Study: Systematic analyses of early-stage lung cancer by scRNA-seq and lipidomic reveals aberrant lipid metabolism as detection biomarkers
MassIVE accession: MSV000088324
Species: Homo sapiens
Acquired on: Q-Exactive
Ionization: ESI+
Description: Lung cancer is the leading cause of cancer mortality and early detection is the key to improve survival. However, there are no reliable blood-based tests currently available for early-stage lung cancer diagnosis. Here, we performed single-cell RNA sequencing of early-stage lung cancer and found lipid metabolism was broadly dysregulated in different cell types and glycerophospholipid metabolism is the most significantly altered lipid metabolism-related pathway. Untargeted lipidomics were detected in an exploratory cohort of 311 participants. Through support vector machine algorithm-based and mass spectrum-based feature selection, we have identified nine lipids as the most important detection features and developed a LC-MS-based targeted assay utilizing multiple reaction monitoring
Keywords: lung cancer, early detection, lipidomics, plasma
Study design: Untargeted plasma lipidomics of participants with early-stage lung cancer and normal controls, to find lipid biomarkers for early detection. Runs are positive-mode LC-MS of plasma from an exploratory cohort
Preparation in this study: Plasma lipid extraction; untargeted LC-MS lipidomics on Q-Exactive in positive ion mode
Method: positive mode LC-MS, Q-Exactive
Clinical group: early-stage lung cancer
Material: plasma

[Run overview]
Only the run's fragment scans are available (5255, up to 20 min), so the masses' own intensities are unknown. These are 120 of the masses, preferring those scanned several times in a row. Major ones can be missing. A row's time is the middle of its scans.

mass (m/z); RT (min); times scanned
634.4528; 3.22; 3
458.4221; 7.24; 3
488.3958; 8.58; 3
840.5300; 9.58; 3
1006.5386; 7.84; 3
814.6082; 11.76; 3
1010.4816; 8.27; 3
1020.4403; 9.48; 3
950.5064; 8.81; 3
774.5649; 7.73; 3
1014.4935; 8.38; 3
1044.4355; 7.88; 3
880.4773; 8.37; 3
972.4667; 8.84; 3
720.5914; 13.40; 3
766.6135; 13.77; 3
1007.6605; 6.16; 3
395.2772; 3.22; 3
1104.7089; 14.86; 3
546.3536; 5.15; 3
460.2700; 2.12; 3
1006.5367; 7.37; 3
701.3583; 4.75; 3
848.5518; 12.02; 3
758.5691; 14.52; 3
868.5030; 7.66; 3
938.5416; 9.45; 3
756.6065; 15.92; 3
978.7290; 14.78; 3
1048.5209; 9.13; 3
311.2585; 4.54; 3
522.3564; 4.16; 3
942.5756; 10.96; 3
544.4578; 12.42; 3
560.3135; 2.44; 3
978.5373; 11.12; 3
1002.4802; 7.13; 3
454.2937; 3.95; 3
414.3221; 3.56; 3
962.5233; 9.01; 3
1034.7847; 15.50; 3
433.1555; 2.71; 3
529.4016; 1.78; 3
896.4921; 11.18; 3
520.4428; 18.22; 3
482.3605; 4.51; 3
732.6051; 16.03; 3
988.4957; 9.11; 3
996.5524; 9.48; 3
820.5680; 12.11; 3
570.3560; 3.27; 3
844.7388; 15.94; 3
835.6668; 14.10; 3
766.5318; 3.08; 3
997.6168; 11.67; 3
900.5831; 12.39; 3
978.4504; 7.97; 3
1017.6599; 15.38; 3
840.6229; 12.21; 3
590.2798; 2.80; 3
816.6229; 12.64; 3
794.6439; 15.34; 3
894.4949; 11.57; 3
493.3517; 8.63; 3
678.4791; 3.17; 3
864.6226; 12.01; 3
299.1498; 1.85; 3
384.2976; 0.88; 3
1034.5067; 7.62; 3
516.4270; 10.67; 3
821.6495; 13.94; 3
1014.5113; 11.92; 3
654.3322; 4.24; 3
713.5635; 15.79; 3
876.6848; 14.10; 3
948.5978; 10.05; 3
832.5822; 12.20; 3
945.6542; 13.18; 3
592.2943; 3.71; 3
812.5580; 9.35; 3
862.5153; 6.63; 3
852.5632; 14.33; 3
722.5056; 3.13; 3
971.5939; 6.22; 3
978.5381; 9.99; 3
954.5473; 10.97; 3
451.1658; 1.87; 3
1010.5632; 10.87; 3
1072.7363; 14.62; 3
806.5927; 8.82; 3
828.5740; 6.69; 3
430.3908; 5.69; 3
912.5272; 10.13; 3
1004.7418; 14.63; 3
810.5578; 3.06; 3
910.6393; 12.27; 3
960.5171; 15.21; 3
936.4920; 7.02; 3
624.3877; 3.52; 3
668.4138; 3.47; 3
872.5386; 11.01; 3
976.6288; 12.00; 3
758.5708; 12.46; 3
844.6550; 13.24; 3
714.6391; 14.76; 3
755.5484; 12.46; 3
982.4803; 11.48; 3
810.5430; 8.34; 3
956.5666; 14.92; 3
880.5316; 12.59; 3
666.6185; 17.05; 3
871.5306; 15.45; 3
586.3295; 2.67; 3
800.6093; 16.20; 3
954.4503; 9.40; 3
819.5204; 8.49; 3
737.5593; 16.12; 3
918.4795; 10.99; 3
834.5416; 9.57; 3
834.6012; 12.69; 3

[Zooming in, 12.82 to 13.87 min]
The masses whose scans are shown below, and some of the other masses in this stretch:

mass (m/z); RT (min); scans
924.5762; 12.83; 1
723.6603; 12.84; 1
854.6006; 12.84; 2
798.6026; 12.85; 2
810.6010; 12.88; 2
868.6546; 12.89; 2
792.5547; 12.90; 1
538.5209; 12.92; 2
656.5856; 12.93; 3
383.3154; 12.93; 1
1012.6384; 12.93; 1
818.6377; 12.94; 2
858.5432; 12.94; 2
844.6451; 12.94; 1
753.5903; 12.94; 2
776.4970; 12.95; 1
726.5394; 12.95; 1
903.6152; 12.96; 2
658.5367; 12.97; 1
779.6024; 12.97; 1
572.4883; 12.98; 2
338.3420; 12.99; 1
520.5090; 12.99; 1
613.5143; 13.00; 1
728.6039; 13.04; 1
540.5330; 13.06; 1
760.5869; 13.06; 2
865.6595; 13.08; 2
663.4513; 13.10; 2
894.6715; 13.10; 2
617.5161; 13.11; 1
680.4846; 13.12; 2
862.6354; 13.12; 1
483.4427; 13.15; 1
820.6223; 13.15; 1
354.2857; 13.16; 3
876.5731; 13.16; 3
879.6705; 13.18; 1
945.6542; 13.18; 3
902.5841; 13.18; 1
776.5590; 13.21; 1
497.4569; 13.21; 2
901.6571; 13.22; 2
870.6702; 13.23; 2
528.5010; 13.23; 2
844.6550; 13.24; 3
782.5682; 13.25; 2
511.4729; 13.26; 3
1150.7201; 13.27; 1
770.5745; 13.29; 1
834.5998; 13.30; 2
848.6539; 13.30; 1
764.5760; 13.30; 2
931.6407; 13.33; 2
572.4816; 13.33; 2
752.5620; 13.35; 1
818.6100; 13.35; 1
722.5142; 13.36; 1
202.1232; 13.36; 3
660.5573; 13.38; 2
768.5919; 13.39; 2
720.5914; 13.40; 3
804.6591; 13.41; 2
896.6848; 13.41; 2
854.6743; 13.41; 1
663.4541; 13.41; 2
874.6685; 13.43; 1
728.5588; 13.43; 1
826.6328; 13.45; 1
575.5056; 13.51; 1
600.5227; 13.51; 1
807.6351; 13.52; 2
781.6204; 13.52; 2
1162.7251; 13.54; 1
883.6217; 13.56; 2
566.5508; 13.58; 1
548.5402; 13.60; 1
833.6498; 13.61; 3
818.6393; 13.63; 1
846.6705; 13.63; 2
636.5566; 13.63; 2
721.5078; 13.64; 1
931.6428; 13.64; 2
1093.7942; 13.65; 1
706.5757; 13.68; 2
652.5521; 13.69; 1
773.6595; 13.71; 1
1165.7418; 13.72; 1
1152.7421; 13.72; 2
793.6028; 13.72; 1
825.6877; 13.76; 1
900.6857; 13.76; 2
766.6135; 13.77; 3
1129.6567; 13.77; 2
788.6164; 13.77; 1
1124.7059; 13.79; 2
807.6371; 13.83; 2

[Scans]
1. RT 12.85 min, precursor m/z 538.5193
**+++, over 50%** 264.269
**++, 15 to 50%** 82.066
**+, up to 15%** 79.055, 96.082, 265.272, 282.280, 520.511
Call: The fragments point to ceramide: Cer 18:1;O2/16:0, C34H67NO3, [M+H]+.
Fragment ions: 520.511: C34H66NO2+ (loss of H2O); 282.280: C18H36NO+; 264.269: C18H34N+; 96.082: C6H10N+; 82.066: C5H8N+; 79.055: C6H7+

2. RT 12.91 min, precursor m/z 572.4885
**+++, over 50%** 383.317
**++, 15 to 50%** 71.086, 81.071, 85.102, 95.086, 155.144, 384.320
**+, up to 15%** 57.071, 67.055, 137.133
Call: [M+NH4]+ of TG 30:0, C33H62O6 (rule-based lipid annotation).
Fragment ions: 383.317: C23H43O4+; 155.144: C10H19O+; 137.133: C10H17+; 95.086: C7H11+; 85.102: C6H13+; 81.071: C6H9+; 71.086: C5H11+; 67.055: C5H7+; 57.071: C4H9+

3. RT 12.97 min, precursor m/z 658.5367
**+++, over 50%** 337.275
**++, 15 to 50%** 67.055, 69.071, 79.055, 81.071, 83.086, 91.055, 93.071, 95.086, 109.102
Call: Ion formula C41H72NO5+; adduct and structure open.
Fragment ions: 337.275: C21H37O3+; 109.102: C8H13+; 95.086: C7H11+; 93.071: C7H9+; 91.055: C7H7+; 83.086: C6H11+; 81.071: C6H9+; 79.055: C6H7+; 69.071: C5H9+; 67.055: C5H7+

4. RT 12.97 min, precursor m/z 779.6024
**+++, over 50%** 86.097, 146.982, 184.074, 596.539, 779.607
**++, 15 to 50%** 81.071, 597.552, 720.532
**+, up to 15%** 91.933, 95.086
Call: Ion formula C43H85N2NaO6P+; adduct and structure open.
Fragment ions: 779.607: precursor; 720.532: C40H76NNaO6P+ (loss of C3H9N); 146.982: C2H5NaO4P+; 95.086: C7H11+; 86.097: C5H12N+; 81.071: C6H9+

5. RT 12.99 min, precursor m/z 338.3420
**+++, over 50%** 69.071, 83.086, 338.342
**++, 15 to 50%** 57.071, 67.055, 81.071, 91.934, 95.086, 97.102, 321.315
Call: C22H43NO, [M+H]+: FA 22:1 amide or an isomer (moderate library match).
Fragment ions: 338.342: precursor; 321.315: C22H41O+ (loss of NH3); 97.102: C7H13+; 95.086: C7H11+; 83.086: C6H11+; 81.071: C6H9+; 69.071: C5H9+; 67.055: C5H7+; 57.071: C4H9+

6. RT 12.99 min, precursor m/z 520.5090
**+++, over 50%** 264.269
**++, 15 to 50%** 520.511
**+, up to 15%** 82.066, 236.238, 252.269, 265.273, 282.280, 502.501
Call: Elutes with scan 1, and the two masses fit one molecule, C34H67NO3, as [M+H]+ there and [M+H-H2O]+ here. The ion is then C34H66NO2+.
Fragment ions: 520.511: precursor; 502.501: C34H64NO+ (loss of H2O); 282.280: C18H36NO+; 264.269: C18H34N+; 252.269: C17H34N+; 236.238: C16H30N+; 82.066: C5H8N+

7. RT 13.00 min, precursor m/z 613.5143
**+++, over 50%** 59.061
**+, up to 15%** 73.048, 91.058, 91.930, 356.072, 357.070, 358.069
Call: Ion formula C35H69N2O6+; adduct and structure open. Another ion of the same compound would help confirm this.
Fragment ions: 59.061: C2H7N2+

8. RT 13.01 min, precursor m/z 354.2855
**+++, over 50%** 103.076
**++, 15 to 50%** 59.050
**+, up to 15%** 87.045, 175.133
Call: C17H40NO6+; most likely C17H36O6 as [M+NH4]+. No structure assigned. Class: Organooxygen compounds.
Candidates for C17H36O6 [M+NH4]+, with the chance of each: 0.42 CCCCOCCOCCOCOCCOCCOCCCC; 0.58 not listed
Fragment ions: 175.133: C9H19O3+; 103.076: C5H11O2+; 87.045: C4H7O2+; 59.050: C3H7O+

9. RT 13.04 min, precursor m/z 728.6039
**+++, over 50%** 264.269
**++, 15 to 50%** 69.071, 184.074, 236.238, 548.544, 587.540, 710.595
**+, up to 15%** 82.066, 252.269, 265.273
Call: hexosylceramide; HexCer 18:1;O2/18:0; C42H81NO8; [M+H]+. Double-bond positions are not determined.
Fragment ions: 710.595: C42H80NO7+ (loss of H2O); 587.540: C39H71O3+; 548.544: C36H70NO2+; 264.269: C18H34N+; 252.269: C17H34N+; 236.238: C16H30N+; 82.066: C5H8N+; 69.071: C5H9+

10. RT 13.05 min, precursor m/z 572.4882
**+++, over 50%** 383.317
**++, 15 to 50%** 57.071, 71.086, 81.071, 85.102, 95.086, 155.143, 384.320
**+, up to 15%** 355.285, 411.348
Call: [M+NH4]+ of TG 30:0, C33H62O6 (rule-based lipid annotation).
Fragment ions: 411.348: C25H47O4+; 383.317: C23H43O4+; 355.285: C21H39O4+; 155.143: C10H19O+; 95.086: C7H11+; 85.102: C6H13+; 81.071: C6H9+; 71.086: C5H11+; 57.071: C4H9+

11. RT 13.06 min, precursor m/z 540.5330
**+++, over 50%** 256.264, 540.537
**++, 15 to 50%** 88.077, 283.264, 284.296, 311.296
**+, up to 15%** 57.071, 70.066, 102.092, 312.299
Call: Ion formula C34H70NO3+; adduct and structure open.
Fragment ions: 540.537: precursor; 311.296: C20H39O2+; 284.296: C18H38NO+; 283.264: C18H35O2+; 256.264: C16H34NO+; 102.092: C5H12NO+; 88.077: C4H10NO+; 70.066: C4H8N+; 57.071: C4H9+

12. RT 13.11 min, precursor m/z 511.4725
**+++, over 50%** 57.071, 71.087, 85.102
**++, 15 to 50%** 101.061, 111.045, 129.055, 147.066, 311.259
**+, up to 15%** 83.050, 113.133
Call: Ion formula C32H63O4+; adduct and structure open.
Fragment ions: 311.259: C19H35O3+; 147.066: C6H11O4+; 129.055: C6H9O3+; 113.133: C8H17+; 111.045: C6H7O2+; 101.061: C5H9O2+; 85.102: C6H13+; 83.050: C5H7O+; 71.087: C5H11+; 57.071: C4H9+

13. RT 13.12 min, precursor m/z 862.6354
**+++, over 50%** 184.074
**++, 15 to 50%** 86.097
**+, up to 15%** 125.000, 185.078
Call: Fragments are those of a phosphatidylcholine. Mass fits PC 42:6, C50H88NO8P, as [M+H]+. Sum composition; the individual chains are not resolved.
Fragment ions: 125.000: C2H6O4P+; 86.097: C5H12N+

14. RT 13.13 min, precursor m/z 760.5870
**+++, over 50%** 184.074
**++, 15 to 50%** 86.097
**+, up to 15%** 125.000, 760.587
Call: PC 34:1, C42H82NO8P, [M+H]+; phosphatidylcholine by its class-specific fragments.
Fragment ions: 760.587: precursor; 125.000: C2H6O4P+; 86.097: C5H12N+

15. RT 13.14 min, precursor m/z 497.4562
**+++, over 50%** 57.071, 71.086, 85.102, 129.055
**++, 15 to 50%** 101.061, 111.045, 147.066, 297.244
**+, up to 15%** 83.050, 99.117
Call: Ion formula C31H61O4+; adduct and structure open. Class: Fatty Acyls.
Fragment ions: 297.244: C18H33O3+; 147.066: C6H11O4+; 129.055: C6H9O3+; 111.045: C6H7O2+; 101.061: C5H9O2+; 99.117: C7H15+; 85.102: C6H13+; 83.050: C5H7O+; 71.086: C5H11+; 57.071: C4H9+

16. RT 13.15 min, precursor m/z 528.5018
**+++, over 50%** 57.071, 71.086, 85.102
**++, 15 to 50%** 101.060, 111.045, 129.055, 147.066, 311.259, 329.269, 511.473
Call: C32H66NO4+; most likely C32H62O4 as [M+NH4]+. No structure assigned. Class: Fatty Acyls.
Candidates for C32H62O4 [M+NH4]+, with the chance of each: 0.23 bis(11-methyldodecyl) hexanedioate, CC(C)CCCCCCCCCCOC(=O)CCCCC(=O)OCCCCCCCCCCC(C)C; 0.06 ditridecyl hexanedioate, CCCCCCCCCCCCCOC(=O)CCCCC(=O)OCCCCCCCCCCCCC; 0.05 bis(3-butylnonyl) hexanedioate, CCCCCCC(CCCC)CCOC(=O)CCCCC(=O)OCCC(CCCC)CCCCCC; 0.66 not listed
Fragment ions: 511.473: C32H63O4+ (loss of NH3); 329.269: C19H37O4+; 147.066: C6H11O4+; 129.055: C6H9O3+; 111.045: C6H7O2+; 101.060: C5H9O2+; 85.102: C6H13+; 71.086: C5H11+; 57.071: C4H9+

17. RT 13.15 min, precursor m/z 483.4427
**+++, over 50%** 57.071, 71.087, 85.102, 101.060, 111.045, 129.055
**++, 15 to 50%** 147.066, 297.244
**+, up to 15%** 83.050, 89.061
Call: C30H59O4+; most likely C30H58O4 as [M+H]+. No structure assigned. Class: Fatty Acyls.
Candidates for C30H58O4 [M+H]+, with the chance of each: 0.24 bis(10-methylundecyl) hexanedioate, CC(C)CCCCCCCCCOC(=O)CCCCC(=O)OCCCCCCCCCC(C)C; 0.09 didodecyl hexanedioate, CCCCCCCCCCCCOC(=O)CCCCC(=O)OCCCCCCCCCCCC; 0.05 bis(2-ethyldecyl) hexanedioate, CCCCCCCCC(CC)COC(=O)CCCCC(=O)OCC(CC)CCCCCCCC; 0.04 bis(2-butyloctyl) hexanedioate, CCCCCCC(CCCC)COC(=O)CCCCC(=O)OCC(CCCC)CCCCCC; 0.58 not listed
Fragment ions: 297.244: C18H33O3+; 147.066: C6H11O4+; 129.055: C6H9O3+; 111.045: C6H7O2+; 101.060: C5H9O2+; 85.102: C6H13+; 83.050: C5H7O+; 71.087: C5H11+; 57.071: C4H9+

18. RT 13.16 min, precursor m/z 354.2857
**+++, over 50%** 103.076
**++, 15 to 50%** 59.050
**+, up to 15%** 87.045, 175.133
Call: C17H40NO6+; most likely C17H36O6 as [M+NH4]+. No structure assigned.
Candidates for C17H36O6 [M+NH4]+, with the chance of each: 0.42 CCCCOCCOCCOCOCCOCCOCCCC; 0.58 not listed
Fragment ions: 175.133: C9H19O3+; 103.076: C5H11O2+; 87.045: C4H7O2+; 59.050: C3H7O+

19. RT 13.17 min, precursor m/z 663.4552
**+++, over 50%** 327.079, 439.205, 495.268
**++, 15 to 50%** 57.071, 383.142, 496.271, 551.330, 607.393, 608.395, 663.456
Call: [M+H]+ of Tris(2,4-di-tert-butylphenyl)phosphate (C42H63O4P); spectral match. CC(C)(C)c1ccc(OP(=O)(Oc2ccc(C(C)(C)C)cc2C(C)(C)C)Oc2ccc(C(C)(C)C)cc2C(C)(C)C)c(C(C)(C)C)c1.
Fragment ions: 663.456: precursor; 607.393: C38H56O4P+ (loss of C4H8); 551.330: C34H48O4P+; 495.268: C30H40O4P+; 439.205: C26H32O4P+; 383.142: C22H24O4P+; 327.079: C18H16O4P+

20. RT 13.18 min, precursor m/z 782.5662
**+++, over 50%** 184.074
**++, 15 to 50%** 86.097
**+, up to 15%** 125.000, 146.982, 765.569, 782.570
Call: Ion formula C42H82NNaO8P+; adduct and structure open.
Fragment ions: 782.570: precursor; 146.982: C2H5NaO4P+; 86.097: C5H12N+

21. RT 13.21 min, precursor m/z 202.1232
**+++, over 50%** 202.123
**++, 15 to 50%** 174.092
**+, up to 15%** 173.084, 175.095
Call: Ion formula C13H16NO+; adduct and structure open.
Fragment ions: 202.123: precursor; 174.092: C11H12NO+ (loss of C2H4)

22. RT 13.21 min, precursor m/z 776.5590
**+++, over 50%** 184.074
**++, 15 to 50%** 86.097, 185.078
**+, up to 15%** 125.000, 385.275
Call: Ion formula C45H79NO7P+; adduct and structure open.
Fragment ions: 125.000: C2H6O4P+; 86.097: C5H12N+

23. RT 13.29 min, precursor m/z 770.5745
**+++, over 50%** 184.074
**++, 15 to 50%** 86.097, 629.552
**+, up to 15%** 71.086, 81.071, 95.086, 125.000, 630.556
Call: Ion formula C43H81NO8P+; adduct and structure open. Class: Glycerophospholipids.
Fragment ions: 629.552: C41H73O4+; 125.000: C2H6O4P+; 95.086: C7H11+; 86.097: C5H12N+; 81.071: C6H9+; 71.086: C5H11+

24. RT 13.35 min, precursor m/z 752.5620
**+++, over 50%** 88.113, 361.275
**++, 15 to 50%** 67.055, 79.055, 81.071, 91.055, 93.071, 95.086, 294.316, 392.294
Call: C43H79NO7P+; most likely C43H78NO7P as [M+H]+. No structure assigned.
Fragment ions: 392.294: C20H43NO4P+; 361.275: C23H37O3+; 294.316: C20H40N+; 95.086: C7H11+; 93.071: C7H9+; 91.055: C7H7+; 88.113: C5H14N+; 81.071: C6H9+; 79.055: C6H7+; 67.055: C5H7+

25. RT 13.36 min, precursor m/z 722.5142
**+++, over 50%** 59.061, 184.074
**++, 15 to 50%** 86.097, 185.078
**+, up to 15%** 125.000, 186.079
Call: Formula only (level 4): ion C41H73NO7P+; adduct uncertain.
Fragment ions: 125.000: C2H6O4P+; 86.097: C5H12N+

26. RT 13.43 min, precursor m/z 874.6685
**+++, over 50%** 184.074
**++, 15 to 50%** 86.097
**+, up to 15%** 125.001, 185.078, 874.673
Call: Level 3: PC O-44:7 | C52H92NO7P | [M+H]+. Only the total of carbons and double bonds is known.
Fragment ions: 874.673: precursor; 125.001: C2H6O4P+; 86.097: C5H12N+

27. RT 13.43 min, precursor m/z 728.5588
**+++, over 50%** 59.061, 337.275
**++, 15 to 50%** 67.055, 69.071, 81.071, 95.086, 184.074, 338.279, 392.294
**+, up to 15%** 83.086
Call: Ion formula C41H79NO7P+; adduct and structure open.
Fragment ions: 392.294: C20H43NO4P+; 337.275: C21H37O3+; 95.086: C7H11+; 83.086: C6H11+; 81.071: C6H9+; 69.071: C5H9+; 67.055: C5H7+

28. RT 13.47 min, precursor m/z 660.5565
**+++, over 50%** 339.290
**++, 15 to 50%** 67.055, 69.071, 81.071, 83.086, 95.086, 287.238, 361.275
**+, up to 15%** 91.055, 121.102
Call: Level 3: DG 18:1_20:4 | C41H70O5 | [M+NH4]+. Chain lengths come from the fragments; sn-positions and double-bond positions are open.
Fragment ions: 361.275: C23H37O3+; 339.290: C21H39O3+; 287.238: C20H31O+; 121.102: C9H13+; 95.086: C7H11+; 91.055: C7H7+; 83.086: C6H11+; 81.071: C6H9+; 69.071: C5H9+; 67.055: C5H7+

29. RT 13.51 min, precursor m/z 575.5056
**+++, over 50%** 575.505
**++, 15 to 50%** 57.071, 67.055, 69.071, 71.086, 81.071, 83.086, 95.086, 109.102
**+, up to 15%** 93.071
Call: Ion formula C37H67O4+; adduct and structure open.
Fragment ions: 575.505: precursor; 109.102: C8H13+; 95.086: C7H11+; 93.071: C7H9+; 83.086: C6H11+; 81.071: C6H9+; 71.086: C5H11+; 69.071: C5H9+; 67.055: C5H7+; 57.071: C4H9+

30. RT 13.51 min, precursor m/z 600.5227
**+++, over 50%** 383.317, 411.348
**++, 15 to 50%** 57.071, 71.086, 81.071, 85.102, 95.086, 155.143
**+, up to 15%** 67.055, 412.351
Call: Level 3: TG 32:0 | C35H66O6 | [M+NH4]+. Only the total of carbons and double bonds is known.
Fragment ions: 411.348: C25H47O4+; 383.317: C23H43O4+; 155.143: C10H19O+; 95.086: C7H11+; 85.102: C6H13+; 81.071: C6H9+; 71.086: C5H11+; 67.055: C5H7+; 57.071: C4H9+

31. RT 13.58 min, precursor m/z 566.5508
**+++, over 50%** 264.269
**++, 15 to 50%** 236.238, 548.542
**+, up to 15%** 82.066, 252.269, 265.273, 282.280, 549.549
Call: The fragments point to ceramide: Cer 18:1;O2/18:0, C36H71NO3, [M+H]+.
Fragment ions: 548.542: C36H70NO2+ (loss of H2O); 282.280: C18H36NO+; 264.269: C18H34N+; 252.269: C17H34N+; 236.238: C16H30N+; 82.066: C5H8N+

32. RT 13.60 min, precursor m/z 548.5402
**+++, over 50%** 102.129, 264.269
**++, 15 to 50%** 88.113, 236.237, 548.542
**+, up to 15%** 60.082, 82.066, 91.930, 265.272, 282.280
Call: Appears at about the same time as scan 31, and the two masses fit one molecule, C36H71NO3, as [M+H]+ there and [M+H-H2O]+ here. The ion is then C36H70NO2+.
Fragment ions: 548.542: precursor; 282.280: C18H36NO+; 264.269: C18H34N+; 236.237: C16H30N+; 102.129: C6H16N+; 88.113: C5H14N+; 82.066: C5H8N+; 60.082: C3H10N+

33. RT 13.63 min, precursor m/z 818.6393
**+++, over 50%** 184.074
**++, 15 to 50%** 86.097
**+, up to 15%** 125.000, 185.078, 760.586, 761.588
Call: Ion formula C47H90NNaO6P+; adduct and structure open. Another ion of the same compound would help confirm this.
Fragment ions: 86.097: C5H12N+

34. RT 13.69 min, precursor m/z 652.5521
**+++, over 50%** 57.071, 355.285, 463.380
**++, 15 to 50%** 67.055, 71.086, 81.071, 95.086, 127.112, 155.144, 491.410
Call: Ion formula C39H74NO6+; adduct and structure open. Class: Glycerolipids.
Fragment ions: 491.410: C31H55O4+; 463.380: C29H51O4+; 355.285: C21H39O4+; 155.144: C10H19O+; 127.112: C8H15O+; 95.086: C7H11+; 81.071: C6H9+; 71.086: C5H11+; 67.055: C5H7+; 57.071: C4H9+

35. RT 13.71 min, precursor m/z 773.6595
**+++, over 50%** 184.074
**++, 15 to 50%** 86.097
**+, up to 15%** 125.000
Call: C44H90N2O6P+; most likely C44H89N2O6P as [M+H]+. No structure assigned.
Fragment ions: 125.000: C2H6O4P+; 86.097: C5H12N+

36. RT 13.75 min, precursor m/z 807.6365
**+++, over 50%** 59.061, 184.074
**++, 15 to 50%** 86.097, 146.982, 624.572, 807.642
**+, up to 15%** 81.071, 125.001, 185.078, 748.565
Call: Ion formula C45H89N2NaO6P+; adduct and structure open.
Fragment ions: 807.642: precursor; 748.565: C42H80NNaO6P+ (loss of C3H9N); 146.982: C2H5NaO4P+; 86.097: C5H12N+; 81.071: C6H9+; 59.061: C2H7N2+

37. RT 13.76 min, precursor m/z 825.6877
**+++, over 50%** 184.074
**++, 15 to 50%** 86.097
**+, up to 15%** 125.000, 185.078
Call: Ion formula C48H94N2O6P+; adduct and structure open.
Fragment ions: 125.000: C2H6O4P+; 86.097: C5H12N+

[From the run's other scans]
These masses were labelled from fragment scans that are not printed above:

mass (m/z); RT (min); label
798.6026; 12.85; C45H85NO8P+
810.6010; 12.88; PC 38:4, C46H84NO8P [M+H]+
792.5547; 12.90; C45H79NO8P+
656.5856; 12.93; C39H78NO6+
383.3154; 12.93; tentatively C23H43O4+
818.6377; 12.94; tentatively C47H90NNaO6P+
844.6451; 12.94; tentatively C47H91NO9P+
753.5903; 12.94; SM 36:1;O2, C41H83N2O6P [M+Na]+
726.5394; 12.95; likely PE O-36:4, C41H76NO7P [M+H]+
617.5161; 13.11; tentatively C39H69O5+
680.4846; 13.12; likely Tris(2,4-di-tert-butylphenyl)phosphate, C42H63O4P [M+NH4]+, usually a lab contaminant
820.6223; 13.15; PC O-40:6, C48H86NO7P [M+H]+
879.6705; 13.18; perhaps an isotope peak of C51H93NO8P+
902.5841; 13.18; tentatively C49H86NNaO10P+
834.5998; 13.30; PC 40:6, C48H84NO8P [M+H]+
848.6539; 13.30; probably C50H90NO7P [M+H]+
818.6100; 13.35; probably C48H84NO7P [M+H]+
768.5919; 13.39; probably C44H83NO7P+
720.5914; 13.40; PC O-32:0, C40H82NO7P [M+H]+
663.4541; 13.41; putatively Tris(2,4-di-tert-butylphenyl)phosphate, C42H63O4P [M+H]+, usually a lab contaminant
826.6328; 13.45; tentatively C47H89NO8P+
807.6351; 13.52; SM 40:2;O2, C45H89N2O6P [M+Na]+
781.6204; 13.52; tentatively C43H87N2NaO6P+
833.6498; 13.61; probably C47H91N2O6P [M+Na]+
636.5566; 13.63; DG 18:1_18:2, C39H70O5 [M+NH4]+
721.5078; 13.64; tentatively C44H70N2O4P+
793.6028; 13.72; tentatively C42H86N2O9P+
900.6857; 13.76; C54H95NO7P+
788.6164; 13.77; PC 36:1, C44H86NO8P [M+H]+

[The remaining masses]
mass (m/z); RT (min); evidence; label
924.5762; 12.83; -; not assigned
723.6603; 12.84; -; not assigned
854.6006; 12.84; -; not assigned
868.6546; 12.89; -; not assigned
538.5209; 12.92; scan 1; Cer 18:1;O2/16:0, C34H67NO3 [M+H]+
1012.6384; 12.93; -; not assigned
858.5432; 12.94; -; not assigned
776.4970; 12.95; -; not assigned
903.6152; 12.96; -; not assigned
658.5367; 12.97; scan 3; C41H72NO5+
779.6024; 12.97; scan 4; C43H85N2NaO6P+
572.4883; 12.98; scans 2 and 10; TG 30:0, C33H62O6 [M+NH4]+
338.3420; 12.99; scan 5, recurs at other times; tentatively FA 22:1 amide or an isomer, C22H43NO [M+H]+, usually a lab contaminant (perhaps background, or a peak's tail)
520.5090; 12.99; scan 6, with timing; probably [M+H-H2O]+ of the molecule that gives 538.5209 (Cer 18:1;O2/16:0)
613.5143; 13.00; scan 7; probably C35H69N2O6+
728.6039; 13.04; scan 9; HexCer 18:1;O2/18:0, C42H81NO8 [M+H]+
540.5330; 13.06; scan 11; C34H70NO3+
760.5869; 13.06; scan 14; PC 34:1, C42H82NO8P [M+H]+
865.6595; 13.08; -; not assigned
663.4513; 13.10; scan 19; putatively Tris(2,4-di-tert-butylphenyl)phosphate, C42H63O4P [M+H]+, usually a lab contaminant
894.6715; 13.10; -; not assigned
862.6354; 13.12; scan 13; PC 42:6, C50H88NO8P [M+H]+
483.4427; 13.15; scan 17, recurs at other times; probably C30H58O4 [M+H]+ (perhaps background, or a peak's tail)
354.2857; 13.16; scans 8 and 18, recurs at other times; probably C17H36O6 [M+NH4]+ (perhaps background, or a peak's tail)
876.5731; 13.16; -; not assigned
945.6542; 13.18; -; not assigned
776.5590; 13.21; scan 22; C45H79NO7P+
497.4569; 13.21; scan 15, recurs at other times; C31H61O4+ (perhaps background, or a peak's tail)
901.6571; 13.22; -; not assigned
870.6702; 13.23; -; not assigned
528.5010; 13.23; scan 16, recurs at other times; probably C32H62O4 [M+NH4]+ (perhaps background, or a peak's tail)
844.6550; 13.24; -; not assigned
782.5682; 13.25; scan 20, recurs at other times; C42H82NNaO8P+ (perhaps background, or a peak's tail)
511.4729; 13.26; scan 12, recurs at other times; C32H63O4+ (perhaps background, or a peak's tail)
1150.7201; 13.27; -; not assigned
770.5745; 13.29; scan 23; C43H81NO8P+
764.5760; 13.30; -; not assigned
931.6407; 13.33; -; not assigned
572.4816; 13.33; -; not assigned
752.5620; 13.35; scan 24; probably C43H78NO7P [M+H]+
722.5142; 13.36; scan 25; C41H73NO7P+
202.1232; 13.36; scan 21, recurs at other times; C13H16NO+ (perhaps background, or a peak's tail)
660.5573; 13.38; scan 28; DG 18:1_20:4, C41H70O5 [M+NH4]+
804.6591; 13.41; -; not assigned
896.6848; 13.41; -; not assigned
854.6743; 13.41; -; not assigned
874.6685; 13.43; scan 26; PC O-44:7, C52H92NO7P [M+H]+
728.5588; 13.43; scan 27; C41H79NO7P+
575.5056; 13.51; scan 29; C37H67O4+
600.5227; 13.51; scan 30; TG 32:0, C35H66O6 [M+NH4]+
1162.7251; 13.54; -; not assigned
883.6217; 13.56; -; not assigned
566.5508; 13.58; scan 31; Cer 18:1;O2/18:0, C36H71NO3 [M+H]+
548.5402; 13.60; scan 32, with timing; probably [M+H-H2O]+ of the molecule that gives 566.5508 (Cer 18:1;O2/18:0)
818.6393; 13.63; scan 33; probably C47H90NNaO6P+
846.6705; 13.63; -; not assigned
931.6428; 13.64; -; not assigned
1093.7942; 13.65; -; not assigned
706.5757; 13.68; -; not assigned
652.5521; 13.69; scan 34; C39H74NO6+
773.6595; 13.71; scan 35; probably C44H89N2O6P [M+H]+
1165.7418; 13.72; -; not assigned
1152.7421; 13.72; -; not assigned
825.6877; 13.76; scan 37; C48H94N2O6P+
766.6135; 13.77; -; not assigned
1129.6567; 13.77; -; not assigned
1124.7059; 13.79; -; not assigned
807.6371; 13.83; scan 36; C45H89N2NaO6P+

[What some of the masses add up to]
- At 12.92 min, 2 masses probably come from one molecule, Cer 18:1;O2/16:0 (C34H67NO3): 538.5209 [M+H]+ and 520.5090 [M+H-H2O]+.
- At 13.58 min, 2 masses probably come from one molecule, Cer 18:1;O2/18:0 (C36H71NO3): 566.5508 [M+H]+ and 548.5402 [M+H-H2O]+.